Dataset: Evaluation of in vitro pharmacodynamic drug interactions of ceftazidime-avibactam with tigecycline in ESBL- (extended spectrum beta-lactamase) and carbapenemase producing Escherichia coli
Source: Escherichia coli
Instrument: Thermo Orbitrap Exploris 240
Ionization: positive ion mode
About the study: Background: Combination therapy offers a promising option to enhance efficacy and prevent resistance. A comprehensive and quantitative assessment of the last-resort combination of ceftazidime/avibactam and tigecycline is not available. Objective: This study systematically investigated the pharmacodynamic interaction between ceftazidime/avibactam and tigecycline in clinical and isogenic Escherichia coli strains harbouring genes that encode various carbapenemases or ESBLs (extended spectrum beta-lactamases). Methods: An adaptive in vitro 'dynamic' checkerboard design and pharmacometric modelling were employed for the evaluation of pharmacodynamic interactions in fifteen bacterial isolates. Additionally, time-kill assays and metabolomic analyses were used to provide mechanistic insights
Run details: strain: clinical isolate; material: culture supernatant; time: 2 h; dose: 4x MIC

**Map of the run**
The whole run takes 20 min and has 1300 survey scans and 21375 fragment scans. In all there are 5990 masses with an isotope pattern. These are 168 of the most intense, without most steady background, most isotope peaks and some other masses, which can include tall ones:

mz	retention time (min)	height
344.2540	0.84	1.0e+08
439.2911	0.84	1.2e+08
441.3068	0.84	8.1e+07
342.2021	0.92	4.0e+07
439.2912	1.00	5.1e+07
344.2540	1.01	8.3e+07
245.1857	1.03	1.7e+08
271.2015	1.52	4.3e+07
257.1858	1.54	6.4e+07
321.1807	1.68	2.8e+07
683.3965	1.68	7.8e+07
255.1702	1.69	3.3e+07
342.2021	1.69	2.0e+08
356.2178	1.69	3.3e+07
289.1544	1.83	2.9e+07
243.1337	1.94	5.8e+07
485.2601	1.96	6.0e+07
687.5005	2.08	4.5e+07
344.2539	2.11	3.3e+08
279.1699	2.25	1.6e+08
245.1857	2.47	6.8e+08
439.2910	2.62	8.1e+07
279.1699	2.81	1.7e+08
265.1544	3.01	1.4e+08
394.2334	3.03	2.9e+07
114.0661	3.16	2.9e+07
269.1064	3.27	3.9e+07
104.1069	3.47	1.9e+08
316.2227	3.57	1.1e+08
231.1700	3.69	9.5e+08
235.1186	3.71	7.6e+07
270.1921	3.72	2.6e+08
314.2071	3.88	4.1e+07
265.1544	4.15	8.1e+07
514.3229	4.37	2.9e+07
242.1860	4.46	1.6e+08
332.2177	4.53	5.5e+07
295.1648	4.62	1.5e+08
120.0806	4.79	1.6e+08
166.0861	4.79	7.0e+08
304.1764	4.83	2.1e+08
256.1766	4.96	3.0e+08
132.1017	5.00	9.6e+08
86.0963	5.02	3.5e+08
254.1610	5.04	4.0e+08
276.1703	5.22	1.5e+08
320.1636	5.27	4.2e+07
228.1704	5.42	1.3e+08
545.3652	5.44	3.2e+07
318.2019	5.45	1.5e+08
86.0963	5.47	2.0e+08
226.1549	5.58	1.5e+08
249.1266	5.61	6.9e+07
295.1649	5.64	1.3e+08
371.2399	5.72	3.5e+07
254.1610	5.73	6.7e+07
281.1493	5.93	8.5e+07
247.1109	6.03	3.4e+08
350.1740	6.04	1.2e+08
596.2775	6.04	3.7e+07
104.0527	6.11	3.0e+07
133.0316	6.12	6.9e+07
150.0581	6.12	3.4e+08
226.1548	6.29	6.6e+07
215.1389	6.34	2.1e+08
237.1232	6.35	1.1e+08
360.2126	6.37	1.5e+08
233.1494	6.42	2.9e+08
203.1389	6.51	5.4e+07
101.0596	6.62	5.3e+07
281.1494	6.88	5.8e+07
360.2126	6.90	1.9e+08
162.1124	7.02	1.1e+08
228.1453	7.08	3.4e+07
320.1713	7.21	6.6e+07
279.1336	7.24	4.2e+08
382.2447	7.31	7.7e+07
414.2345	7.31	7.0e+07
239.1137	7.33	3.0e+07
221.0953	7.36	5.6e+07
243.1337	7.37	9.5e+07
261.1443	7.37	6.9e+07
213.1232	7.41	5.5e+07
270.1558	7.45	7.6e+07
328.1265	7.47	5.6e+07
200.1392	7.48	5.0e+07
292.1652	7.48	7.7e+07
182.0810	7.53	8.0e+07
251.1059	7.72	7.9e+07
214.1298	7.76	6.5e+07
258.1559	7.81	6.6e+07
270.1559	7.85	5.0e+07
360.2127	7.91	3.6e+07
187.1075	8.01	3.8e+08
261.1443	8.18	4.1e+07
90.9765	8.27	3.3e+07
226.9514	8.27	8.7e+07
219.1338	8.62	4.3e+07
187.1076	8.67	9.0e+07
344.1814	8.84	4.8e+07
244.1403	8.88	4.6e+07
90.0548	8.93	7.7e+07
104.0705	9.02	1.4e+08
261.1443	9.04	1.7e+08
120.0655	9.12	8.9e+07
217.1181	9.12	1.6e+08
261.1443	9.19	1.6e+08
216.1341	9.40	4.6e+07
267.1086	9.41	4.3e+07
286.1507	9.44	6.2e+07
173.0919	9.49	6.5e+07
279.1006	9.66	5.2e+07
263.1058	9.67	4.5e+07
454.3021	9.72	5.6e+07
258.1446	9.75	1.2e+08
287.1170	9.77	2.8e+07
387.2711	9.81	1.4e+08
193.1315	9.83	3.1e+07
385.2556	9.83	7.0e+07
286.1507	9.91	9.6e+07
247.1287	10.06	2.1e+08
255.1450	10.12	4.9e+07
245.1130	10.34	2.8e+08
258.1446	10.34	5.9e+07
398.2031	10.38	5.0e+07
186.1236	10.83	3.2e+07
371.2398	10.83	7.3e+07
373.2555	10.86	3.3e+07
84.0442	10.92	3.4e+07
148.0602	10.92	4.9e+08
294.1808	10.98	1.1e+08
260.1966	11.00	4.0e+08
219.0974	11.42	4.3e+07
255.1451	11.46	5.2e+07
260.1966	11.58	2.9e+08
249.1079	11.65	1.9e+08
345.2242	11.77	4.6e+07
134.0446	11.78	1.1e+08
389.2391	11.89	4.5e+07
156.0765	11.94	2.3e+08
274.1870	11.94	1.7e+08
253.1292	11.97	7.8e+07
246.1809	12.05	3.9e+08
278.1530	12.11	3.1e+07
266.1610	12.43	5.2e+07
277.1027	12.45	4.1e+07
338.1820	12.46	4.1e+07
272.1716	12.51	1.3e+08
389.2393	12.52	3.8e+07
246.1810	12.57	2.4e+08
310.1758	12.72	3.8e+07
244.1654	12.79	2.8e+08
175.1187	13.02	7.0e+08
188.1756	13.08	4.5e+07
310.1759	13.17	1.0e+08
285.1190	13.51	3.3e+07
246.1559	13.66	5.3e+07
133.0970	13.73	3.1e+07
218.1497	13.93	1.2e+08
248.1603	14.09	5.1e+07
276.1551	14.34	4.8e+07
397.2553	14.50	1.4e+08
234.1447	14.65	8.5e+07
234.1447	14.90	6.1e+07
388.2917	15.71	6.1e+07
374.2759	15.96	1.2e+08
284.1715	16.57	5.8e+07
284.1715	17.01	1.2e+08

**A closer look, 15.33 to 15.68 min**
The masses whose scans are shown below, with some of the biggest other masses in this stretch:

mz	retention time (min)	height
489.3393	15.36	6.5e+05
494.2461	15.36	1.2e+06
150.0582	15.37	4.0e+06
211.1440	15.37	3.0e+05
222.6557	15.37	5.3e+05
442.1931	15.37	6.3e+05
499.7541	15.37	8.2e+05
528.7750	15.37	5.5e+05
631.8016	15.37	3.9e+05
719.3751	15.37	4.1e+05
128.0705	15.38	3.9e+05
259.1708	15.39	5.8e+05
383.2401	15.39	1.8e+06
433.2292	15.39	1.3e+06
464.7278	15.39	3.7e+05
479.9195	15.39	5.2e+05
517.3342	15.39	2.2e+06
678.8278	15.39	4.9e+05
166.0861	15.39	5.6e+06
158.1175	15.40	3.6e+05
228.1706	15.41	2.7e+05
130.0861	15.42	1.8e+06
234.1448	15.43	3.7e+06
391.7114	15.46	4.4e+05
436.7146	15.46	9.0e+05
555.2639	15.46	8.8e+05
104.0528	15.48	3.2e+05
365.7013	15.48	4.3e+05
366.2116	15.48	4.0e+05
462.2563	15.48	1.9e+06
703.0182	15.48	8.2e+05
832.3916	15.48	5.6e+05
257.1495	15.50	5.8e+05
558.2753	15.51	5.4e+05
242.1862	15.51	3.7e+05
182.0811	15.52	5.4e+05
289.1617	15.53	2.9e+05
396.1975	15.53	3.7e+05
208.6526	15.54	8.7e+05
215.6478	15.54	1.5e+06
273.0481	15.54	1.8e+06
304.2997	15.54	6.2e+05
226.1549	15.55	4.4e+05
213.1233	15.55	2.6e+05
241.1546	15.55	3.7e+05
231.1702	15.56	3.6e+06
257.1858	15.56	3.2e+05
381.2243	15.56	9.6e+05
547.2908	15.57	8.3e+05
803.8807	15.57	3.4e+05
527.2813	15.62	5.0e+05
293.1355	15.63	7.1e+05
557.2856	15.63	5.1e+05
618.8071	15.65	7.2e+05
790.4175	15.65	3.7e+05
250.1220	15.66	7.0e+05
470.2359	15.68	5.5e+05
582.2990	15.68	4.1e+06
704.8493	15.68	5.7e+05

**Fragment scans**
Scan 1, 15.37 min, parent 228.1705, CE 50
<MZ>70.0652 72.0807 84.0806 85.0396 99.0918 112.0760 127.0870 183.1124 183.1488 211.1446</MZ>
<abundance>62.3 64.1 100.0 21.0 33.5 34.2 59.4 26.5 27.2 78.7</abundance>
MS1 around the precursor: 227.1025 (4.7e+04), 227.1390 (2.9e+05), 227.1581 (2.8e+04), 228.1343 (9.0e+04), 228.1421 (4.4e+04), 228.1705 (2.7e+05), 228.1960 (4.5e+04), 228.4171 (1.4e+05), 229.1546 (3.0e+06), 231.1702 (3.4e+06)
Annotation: Ion formula C11H22N3O2+; adduct and structure open. (p = 0.97).
Assigned peaks: 211.1446 C11H19N2O2+ | 183.1488 C10H19N2O+ | 183.1124 C9H15N2O2+ | 127.0870 C6H11N2O+ | 112.0760 C6H10NO+ | 99.0918 C5H11N2+ | 85.0396 C3H5N2O+ | 84.0806 C5H10N+ | 72.0807 C4H10N+ | 70.0652 C4H8N+

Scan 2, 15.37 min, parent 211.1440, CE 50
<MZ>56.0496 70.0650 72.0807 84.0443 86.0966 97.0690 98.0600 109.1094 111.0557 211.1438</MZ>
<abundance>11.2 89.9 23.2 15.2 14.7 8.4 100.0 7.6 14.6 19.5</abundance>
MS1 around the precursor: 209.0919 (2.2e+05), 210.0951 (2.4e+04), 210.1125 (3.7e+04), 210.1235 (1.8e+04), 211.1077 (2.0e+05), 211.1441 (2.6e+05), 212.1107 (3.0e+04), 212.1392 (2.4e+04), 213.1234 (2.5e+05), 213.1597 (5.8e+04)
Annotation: Ion formula C11H19N2O2+; adduct and structure open. (p = 1.00). Likely class: Carboxylic acids and derivatives.
Assigned peaks: 211.1438 precursor | 111.0557 C5H7N2O+ | 98.0600 C5H8NO+ | 86.0966 C5H12N+ | 84.0443 C4H6NO+ | 72.0807 C4H10N+ | 70.0650 C4H8N+ | 56.0496 C3H6N+

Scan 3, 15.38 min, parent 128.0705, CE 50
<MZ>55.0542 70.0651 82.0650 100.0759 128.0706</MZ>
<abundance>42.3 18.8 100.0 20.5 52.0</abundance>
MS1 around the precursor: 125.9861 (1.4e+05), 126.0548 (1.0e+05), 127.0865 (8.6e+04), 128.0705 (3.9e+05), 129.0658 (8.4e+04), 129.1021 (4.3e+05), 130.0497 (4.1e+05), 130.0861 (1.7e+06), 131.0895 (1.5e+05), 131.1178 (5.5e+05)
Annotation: Ion formula C6H10NO2+; adduct and structure open. (p = 1.00).
Assigned peaks: 128.0706 precursor | 100.0759 C5H10NO+ | 82.0650 C5H8N+ | 70.0651 C4H8N+ | 55.0542 C4H7+
Chance of each structure: O=C(O)C1=NCCCC1 as [M+H]+: 0.31 | Isoguvacine, O=C(O)C1=CCNCC1 as [M+H]+: 0.07 | O=C(O)C1CCC(O)CN1 as [M+H-H2O]+: 0.04 | 4-Methylene-proline, C=C1CNC(C(=O)O)C1 as [M+H]+: 0.04 | something else: 0.54

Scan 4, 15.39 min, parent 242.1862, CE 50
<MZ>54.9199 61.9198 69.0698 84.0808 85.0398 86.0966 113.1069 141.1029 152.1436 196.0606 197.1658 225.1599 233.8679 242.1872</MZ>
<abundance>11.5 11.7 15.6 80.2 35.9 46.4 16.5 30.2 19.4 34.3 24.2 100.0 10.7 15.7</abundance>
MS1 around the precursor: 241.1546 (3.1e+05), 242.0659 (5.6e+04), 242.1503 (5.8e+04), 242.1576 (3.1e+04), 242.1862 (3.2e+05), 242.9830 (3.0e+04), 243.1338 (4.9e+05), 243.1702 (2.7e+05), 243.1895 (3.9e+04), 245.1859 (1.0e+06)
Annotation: C12H24N3O2+; most likely C12H23N3O2 as [M+H]+. No structure assigned. (p = 0.73).
Assigned peaks: 242.1872 precursor | 225.1599 C12H21N2O2+ | 152.1436 C10H18N+ | 141.1029 C7H13N2O+ | 113.1069 C6H13N2+ | 86.0966 C5H12N+ | 85.0398 C3H5N2O+ | 84.0808 C5H10N+ | 69.0698 C5H9+
Chance of each structure for C12H23N3O2 [M+H]+: 3-(4-aminobutyl)-6-(2-methylpropyl)piperazine-2,5-dione, CC(C)CC1NC(=O)C(CCCCN)NC1=O: 0.34 | 3-(4-aminobutyl)-6-[(2S)-butan-2-yl]piperazine-2,5-dione, CCC(C)C1NC(=O)C(CCCCN)NC1=O (in silico): 0.12 | something else: 0.54

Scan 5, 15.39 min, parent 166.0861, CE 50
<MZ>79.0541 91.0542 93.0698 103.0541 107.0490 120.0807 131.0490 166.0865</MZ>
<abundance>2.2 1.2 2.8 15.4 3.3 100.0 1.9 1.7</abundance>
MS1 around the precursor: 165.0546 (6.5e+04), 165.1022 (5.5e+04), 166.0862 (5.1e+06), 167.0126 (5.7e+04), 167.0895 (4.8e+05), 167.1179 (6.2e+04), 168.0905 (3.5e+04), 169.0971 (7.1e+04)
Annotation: [M+H]+, C9H11NO2, NC(Cc1ccccc1)C(=O)O, Phenylalanine [level 2].
Assigned peaks: 166.0865 precursor | 131.0490 C9H7O+ | 120.0807 C8H10N+ | 107.0490 C7H7O+ | 103.0541 C8H7+ | 93.0698 C7H9+ | 91.0542 C7H7+ | 79.0541 C6H7+

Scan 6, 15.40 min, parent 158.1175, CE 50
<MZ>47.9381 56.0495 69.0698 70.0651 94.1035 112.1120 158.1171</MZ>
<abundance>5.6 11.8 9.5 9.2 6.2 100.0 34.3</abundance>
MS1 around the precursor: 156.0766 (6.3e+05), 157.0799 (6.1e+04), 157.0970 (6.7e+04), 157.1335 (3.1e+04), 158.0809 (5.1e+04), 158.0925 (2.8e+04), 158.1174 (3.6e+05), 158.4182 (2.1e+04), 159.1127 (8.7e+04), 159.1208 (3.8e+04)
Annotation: C8H16NO2+; most likely C8H15NO2 as [M+H]+. No structure assigned. (p = 0.84). Likely class: Carboxylic acids and derivatives.
Assigned peaks: 158.1171 precursor | 112.1120 C7H14N+ | 70.0651 C4H8N+ | 69.0698 C5H9+ | 56.0495 C3H6N+
Chance of each structure for C8H15NO2 [M+H]+: 2-(ethenylamino)-4-methylpentanoic acid, C=CNC(CC(C)C)C(=O)O: 0.18 | 2-methyl-4-(2-methylpropyl)-1,3-oxazolidin-5-one, CC(C)CC1NC(C)OC1=O: 0.09 | 2-(pentylideneamino)propanoic acid, CCCCC=NC(C)C(=O)O: 0.06 | C=CNC(C(=O)O)C(C)CC (in silico): 0.05 | something else: 0.62

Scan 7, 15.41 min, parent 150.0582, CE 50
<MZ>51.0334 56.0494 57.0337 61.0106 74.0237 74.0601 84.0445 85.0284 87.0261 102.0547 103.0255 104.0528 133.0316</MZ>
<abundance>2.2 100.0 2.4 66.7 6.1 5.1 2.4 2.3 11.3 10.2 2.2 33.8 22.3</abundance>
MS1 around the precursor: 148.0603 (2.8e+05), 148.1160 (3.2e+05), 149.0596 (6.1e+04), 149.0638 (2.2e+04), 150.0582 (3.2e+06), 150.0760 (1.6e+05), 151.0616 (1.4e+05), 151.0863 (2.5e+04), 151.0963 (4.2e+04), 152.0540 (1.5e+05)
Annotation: [M+H]+, C5H11NO2S, C(N)(CCSC)C(=O)O, Methionine [level 2].
Assigned peaks: 133.0316 C5H9O2S+ | 104.0528 C4H10NS+ | 102.0547 C4H8NO2+ | 87.0261 C4H7S+ | 85.0284 C4H5O2+ | 84.0445 C4H6NO+ | 74.0601 C3H8NO+ | 74.0237 C2H4NO2+ | 61.0106 C2H5S+ | 57.0337 C3H5O+ | 56.0494 C3H6N+

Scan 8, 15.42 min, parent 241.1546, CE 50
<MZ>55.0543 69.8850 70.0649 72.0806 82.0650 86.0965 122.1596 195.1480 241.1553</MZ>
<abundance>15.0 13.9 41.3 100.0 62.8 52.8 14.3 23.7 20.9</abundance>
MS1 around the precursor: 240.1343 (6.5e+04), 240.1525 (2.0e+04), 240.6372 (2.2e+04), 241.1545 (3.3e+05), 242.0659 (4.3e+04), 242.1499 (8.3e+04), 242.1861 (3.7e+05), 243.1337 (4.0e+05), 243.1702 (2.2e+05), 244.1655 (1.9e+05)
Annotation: Ion formula C12H21N2O3+; adduct and structure open. (p = 1.00). Likely class: Carboxylic acids and derivatives.
Assigned peaks: 241.1553 precursor | 86.0965 C5H12N+ | 82.0650 C5H8N+ | 72.0806 C4H10N+ | 70.0649 C4H8N+ | 55.0543 C4H7+

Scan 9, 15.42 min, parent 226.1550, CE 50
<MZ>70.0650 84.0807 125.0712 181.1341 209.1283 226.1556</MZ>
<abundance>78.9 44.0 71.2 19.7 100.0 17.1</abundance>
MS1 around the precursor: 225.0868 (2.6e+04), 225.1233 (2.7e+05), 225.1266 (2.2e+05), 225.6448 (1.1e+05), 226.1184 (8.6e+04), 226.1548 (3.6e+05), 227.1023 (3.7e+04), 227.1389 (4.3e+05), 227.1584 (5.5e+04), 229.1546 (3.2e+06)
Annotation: C11H20N3O2+; most likely C11H19N3O2 as [M+H]+. No structure assigned. (p = 0.82). Likely class: Carboxylic acids and derivatives.
Assigned peaks: 226.1556 precursor | 209.1283 C11H17N2O2+ | 181.1341 C10H17N2O+ | 125.0712 C6H9N2O+ | 84.0807 C5H10N+ | 70.0650 C4H8N+

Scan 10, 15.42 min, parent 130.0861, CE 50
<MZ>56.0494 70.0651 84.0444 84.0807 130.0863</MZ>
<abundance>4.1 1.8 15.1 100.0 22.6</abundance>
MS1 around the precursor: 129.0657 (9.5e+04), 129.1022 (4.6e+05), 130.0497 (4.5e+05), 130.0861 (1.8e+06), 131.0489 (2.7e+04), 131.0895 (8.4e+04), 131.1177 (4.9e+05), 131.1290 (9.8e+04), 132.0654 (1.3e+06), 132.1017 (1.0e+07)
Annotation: Ion formula C6H12NO2+; adduct and structure open. (p = 1.00). Likely class: Carboxylic acids and derivatives. Possibly formed in the source.
Assigned peaks: 130.0863 precursor | 84.0807 C5H10N+ | 84.0444 C4H6NO+ | 56.0494 C3H6N+

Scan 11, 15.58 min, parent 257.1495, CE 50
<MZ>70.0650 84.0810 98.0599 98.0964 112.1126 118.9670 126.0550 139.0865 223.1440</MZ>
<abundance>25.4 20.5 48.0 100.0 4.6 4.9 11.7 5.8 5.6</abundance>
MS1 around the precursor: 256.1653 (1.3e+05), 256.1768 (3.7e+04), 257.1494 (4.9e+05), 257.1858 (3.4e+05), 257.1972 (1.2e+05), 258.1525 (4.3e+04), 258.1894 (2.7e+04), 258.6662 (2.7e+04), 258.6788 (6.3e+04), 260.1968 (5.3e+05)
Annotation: C12H21N2O4+; most likely C12H20N2O4 as [M+H]+. No structure assigned. (p = 0.76). Likely class: Carboxylic acids and derivatives.
Assigned peaks: 139.0865 C7H11N2O+ | 126.0550 C6H8NO2+ | 112.1126 C7H14N+ | 98.0964 C6H12N+ | 98.0599 C5H8NO+ | 84.0810 C5H10N+ | 70.0650 C4H8N+
Chance of each structure for C12H20N2O4 [M+H]+: CCC(C)C(NC(=O)CN1CCCC1=O)C(=O)O: 0.10 | CC(C)CC(NC(=O)C1CCCN1C=O)C(=O)O (in silico): 0.06 | CCC(C)C(NC(=O)C1CCCN1C=O)C(=O)O (in silico): 0.05 | CC(C)CC(NC(=O)CN1CCCC1=O)C(=O)O: 0.03 | something else: 0.76

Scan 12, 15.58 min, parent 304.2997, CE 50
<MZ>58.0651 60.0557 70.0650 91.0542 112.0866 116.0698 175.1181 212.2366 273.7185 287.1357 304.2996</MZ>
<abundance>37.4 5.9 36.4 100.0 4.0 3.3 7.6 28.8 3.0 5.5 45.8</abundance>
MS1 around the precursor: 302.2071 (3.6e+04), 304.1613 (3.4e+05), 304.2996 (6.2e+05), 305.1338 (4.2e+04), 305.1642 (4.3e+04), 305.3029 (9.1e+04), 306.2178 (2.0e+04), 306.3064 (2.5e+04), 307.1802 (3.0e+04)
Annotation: Ion formula C21H38N+; adduct and structure open. (p = 1.00). Likely class: Benzene and substituted derivatives.
Assigned peaks: 304.2996 precursor | 212.2366 C14H30N+ | 91.0542 C7H7+ | 70.0650 C4H8N+ | 58.0651 C3H8N+

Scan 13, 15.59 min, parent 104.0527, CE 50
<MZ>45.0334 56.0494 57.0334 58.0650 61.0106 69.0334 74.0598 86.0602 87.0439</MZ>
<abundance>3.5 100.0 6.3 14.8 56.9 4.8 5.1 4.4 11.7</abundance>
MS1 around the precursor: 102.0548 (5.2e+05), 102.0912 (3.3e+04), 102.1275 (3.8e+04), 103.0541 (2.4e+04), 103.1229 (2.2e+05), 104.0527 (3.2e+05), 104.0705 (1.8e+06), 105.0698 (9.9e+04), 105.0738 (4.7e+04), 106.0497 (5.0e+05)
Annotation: Ion formula C4H10NS+; adduct and structure open. Possibly formed in the source. (p = 1.00).
Assigned peaks: 61.0106 C2H5S+ | 58.0650 C3H8N+ | 56.0494 C3H6N+

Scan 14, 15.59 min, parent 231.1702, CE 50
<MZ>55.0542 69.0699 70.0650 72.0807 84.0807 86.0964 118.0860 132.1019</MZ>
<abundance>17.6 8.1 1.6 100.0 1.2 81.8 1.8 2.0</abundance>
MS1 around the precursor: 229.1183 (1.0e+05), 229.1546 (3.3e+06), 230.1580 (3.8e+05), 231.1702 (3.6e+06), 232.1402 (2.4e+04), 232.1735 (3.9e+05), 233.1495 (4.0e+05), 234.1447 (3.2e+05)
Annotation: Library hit: ValylIsoleucine; C11H22N2O3; [M+H]+; CCC(C)C(NC(=O)C(N)C(C)C)C(=O)O. Stereochemistry is not determined. Class: Organic acids and derivatives / Carboxylic acids and derivatives.
Assigned peaks: 132.1019 C6H14NO2+ | 86.0964 C5H12N+ | 84.0807 C5H10N+ | 72.0807 C4H10N+ | 70.0650 C4H8N+ | 55.0542 C4H7+

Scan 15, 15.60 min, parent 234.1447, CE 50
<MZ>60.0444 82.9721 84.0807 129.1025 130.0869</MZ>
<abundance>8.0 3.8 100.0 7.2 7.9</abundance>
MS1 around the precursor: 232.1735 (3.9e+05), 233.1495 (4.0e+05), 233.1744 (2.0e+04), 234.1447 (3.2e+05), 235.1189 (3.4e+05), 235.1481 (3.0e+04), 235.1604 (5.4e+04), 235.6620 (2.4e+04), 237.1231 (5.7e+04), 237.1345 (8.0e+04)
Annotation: C9H20N3O4+; most likely C9H19N3O4 as [M+H]+. No structure assigned. (p = 1.00). Likely class: Carboxylic acids and derivatives.
Assigned peaks: 130.0869 C6H12NO2+ | 129.1025 C6H13N2O+ | 84.0807 C5H10N+ | 60.0444 C2H6NO+
Chance of each structure for C9H19N3O4 [M+H]+: Seryl-lysine, NCCCCC(NC(=O)C(N)CO)C(=O)O: 0.33 | Lysyl-serine, NCCCCC(N)C(=O)NC(CO)C(=O)O: 0.05 | something else: 0.62

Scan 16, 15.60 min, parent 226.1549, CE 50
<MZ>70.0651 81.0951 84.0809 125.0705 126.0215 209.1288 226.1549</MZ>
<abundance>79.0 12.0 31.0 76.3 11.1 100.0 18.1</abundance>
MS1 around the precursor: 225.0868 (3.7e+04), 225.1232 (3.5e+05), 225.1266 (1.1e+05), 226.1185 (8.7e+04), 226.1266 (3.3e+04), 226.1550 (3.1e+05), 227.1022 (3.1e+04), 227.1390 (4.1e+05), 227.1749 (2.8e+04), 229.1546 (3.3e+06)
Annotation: C11H20N3O2+; most likely C11H19N3O2 as [M+H]+. No structure assigned. (p = 0.81). Likely class: Carboxylic acids and derivatives.
Assigned peaks: 226.1549 precursor | 209.1288 C11H17N2O2+ | 125.0705 C6H9N2O+ | 84.0809 C5H10N+ | 70.0651 C4H8N+

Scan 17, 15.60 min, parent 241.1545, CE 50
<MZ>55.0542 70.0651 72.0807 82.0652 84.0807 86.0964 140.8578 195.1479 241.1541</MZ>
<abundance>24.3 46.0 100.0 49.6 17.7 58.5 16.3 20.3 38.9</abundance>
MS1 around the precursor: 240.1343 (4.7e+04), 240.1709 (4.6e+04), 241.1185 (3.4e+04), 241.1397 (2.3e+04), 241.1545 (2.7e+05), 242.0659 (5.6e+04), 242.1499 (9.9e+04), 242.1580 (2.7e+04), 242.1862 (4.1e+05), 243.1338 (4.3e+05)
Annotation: Ion formula C12H21N2O3+; adduct and structure open. (p = 1.00). Likely class: Carboxylic acids and derivatives.
Assigned peaks: 241.1541 precursor | 86.0964 C5H12N+ | 84.0807 C5H10N+ | 82.0652 C5H8N+ | 72.0807 C4H10N+ | 70.0651 C4H8N+ | 55.0542 C4H7+

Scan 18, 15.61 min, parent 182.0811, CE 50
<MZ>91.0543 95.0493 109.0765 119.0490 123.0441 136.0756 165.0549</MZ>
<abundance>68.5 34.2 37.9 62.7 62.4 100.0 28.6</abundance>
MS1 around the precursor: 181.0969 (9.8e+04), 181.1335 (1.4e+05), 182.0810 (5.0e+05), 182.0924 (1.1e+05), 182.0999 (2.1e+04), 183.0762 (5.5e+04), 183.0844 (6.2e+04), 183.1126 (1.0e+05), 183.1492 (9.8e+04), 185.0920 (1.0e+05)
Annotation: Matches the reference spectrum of Tyrosine. Formula C9H11NO3, ion [M+H]+, structure NC(Cc1ccc(O)cc1)C(=O)O.
Assigned peaks: 165.0549 C9H9O3+ | 136.0756 C8H10NO+ | 123.0441 C7H7O2+ | 119.0490 C8H7O+ | 95.0493 C6H7O+ | 91.0543 C7H7+

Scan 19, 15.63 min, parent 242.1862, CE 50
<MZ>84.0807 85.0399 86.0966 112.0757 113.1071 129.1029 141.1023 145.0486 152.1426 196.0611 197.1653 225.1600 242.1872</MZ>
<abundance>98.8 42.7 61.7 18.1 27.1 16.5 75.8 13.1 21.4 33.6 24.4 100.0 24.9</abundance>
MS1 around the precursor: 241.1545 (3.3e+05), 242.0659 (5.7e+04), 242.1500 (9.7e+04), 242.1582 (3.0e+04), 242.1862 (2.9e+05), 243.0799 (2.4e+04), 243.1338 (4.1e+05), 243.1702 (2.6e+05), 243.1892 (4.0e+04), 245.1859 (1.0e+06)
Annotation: C12H24N3O2+; most likely C12H23N3O2 as [M+H]+. No structure assigned. (p = 0.74).
Assigned peaks: 242.1872 precursor | 225.1600 C12H21N2O2+ | 197.1653 C11H21N2O+ | 152.1426 C10H18N+ | 141.1023 C7H13N2O+ | 129.1029 C6H13N2O+ | 113.1071 C6H13N2+ | 112.0757 C6H10NO+ | 86.0966 C5H12N+ | 85.0399 C3H5N2O+ | 84.0807 C5H10N+
Chance of each structure for C12H23N3O2 [M+H]+: 3-(4-aminobutyl)-6-(2-methylpropyl)piperazine-2,5-dione, CC(C)CC1NC(=O)C(CCCCN)NC1=O: 0.34 | 3-(4-aminobutyl)-6-[(2S)-butan-2-yl]piperazine-2,5-dione, CCC(C)C1NC(=O)C(CCCCN)NC1=O (in silico): 0.12 | something else: 0.54

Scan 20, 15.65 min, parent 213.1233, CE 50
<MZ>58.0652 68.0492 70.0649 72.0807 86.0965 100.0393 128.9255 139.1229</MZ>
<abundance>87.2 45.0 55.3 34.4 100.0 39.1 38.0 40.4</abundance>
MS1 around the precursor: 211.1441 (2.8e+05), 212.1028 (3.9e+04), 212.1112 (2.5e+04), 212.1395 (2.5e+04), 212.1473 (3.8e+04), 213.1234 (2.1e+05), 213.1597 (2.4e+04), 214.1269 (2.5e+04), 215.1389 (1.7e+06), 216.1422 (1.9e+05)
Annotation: Ion formula C10H17N2O3+; adduct and structure open. Possibly formed in the source. (p = 0.99).
Assigned peaks: 139.1229 C8H15N2+ | 100.0393 C4H6NO2+ | 86.0965 C5H12N+ | 72.0807 C4H10N+ | 70.0649 C4H8N+ | 68.0492 C4H6N+ | 58.0652 C3H8N+

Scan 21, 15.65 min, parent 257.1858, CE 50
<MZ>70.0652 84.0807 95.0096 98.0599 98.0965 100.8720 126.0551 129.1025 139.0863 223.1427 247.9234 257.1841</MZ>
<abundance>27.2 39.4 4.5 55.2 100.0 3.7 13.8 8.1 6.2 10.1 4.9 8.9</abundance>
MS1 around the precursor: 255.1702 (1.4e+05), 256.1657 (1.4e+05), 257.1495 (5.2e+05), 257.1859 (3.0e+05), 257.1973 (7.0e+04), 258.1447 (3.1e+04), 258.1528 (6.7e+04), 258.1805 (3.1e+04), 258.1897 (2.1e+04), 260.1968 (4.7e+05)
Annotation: Ion formula C13H25N2O3+; adduct and structure open. (p = 0.97).
Assigned peaks: 257.1841 precursor | 139.0863 C7H11N2O+ | 129.1025 C6H13N2O+ | 126.0551 C6H8NO2+ | 98.0965 C6H12N+ | 98.0599 C5H8NO+ | 84.0807 C5H10N+ | 70.0652 C4H8N+

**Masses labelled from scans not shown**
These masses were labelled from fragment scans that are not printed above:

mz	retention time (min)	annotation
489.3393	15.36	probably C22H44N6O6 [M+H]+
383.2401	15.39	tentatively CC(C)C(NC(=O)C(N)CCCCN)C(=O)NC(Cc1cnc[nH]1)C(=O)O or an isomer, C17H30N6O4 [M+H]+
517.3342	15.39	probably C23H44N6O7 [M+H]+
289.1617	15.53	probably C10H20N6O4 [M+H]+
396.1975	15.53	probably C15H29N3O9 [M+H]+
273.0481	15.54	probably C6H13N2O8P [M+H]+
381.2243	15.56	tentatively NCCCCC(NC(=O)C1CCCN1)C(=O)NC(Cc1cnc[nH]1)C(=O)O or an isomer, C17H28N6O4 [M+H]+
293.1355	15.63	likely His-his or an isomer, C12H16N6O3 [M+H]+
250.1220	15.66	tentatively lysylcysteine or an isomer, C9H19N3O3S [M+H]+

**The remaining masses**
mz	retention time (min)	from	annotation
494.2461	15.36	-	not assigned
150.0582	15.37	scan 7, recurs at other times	putatively Methionine, C5H11NO2S [M+H]+ (perhaps background, or a peak's tail)
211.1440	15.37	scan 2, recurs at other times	C11H19N2O2+ (perhaps background, or a peak's tail)
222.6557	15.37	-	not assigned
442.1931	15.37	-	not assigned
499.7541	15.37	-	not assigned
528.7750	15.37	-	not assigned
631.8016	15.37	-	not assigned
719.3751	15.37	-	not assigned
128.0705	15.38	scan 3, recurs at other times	C6H10NO2+ (perhaps background, or a peak's tail)
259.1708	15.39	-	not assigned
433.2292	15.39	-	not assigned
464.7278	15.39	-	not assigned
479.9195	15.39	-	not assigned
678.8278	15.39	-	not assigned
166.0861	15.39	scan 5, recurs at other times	putatively Phenylalanine, C9H11NO2 [M+H]+ (perhaps background, or a peak's tail)
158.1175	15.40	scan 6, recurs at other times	probably C8H15NO2 [M+H]+ (perhaps background, or a peak's tail)
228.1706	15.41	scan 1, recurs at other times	C11H22N3O2+ (perhaps background, or a peak's tail)
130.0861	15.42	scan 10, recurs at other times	C6H12NO2+ (perhaps background, or a peak's tail)
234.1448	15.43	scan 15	probably C9H19N3O4 [M+H]+
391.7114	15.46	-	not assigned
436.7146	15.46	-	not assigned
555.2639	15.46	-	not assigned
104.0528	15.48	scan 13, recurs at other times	C4H10NS+ (perhaps background, or a peak's tail)
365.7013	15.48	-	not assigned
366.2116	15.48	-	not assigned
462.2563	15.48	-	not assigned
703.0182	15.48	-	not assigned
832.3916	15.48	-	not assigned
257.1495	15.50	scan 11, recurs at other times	probably C12H20N2O4 [M+H]+ (perhaps background, or a peak's tail)
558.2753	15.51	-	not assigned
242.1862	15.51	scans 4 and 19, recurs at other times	probably C12H23N3O2 [M+H]+ (perhaps background, or a peak's tail)
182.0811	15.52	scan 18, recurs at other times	putatively Tyrosine, C9H11NO3 [M+H]+ (perhaps background, or a peak's tail)
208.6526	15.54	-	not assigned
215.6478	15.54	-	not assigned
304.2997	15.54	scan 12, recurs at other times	C21H38N+ (perhaps background, or a peak's tail)
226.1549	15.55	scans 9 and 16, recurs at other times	probably C11H19N3O2 [M+H]+ (perhaps background, or a peak's tail)
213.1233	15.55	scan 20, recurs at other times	C10H17N2O3+ (perhaps background, or a peak's tail)
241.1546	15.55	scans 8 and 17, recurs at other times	C12H21N2O3+ (perhaps background, or a peak's tail)
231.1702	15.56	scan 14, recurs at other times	putatively ValylIsoleucine or an isomer, C11H22N2O3 [M+H]+ (perhaps background, or a peak's tail)
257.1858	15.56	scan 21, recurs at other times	C13H25N2O3+ (perhaps background, or a peak's tail)
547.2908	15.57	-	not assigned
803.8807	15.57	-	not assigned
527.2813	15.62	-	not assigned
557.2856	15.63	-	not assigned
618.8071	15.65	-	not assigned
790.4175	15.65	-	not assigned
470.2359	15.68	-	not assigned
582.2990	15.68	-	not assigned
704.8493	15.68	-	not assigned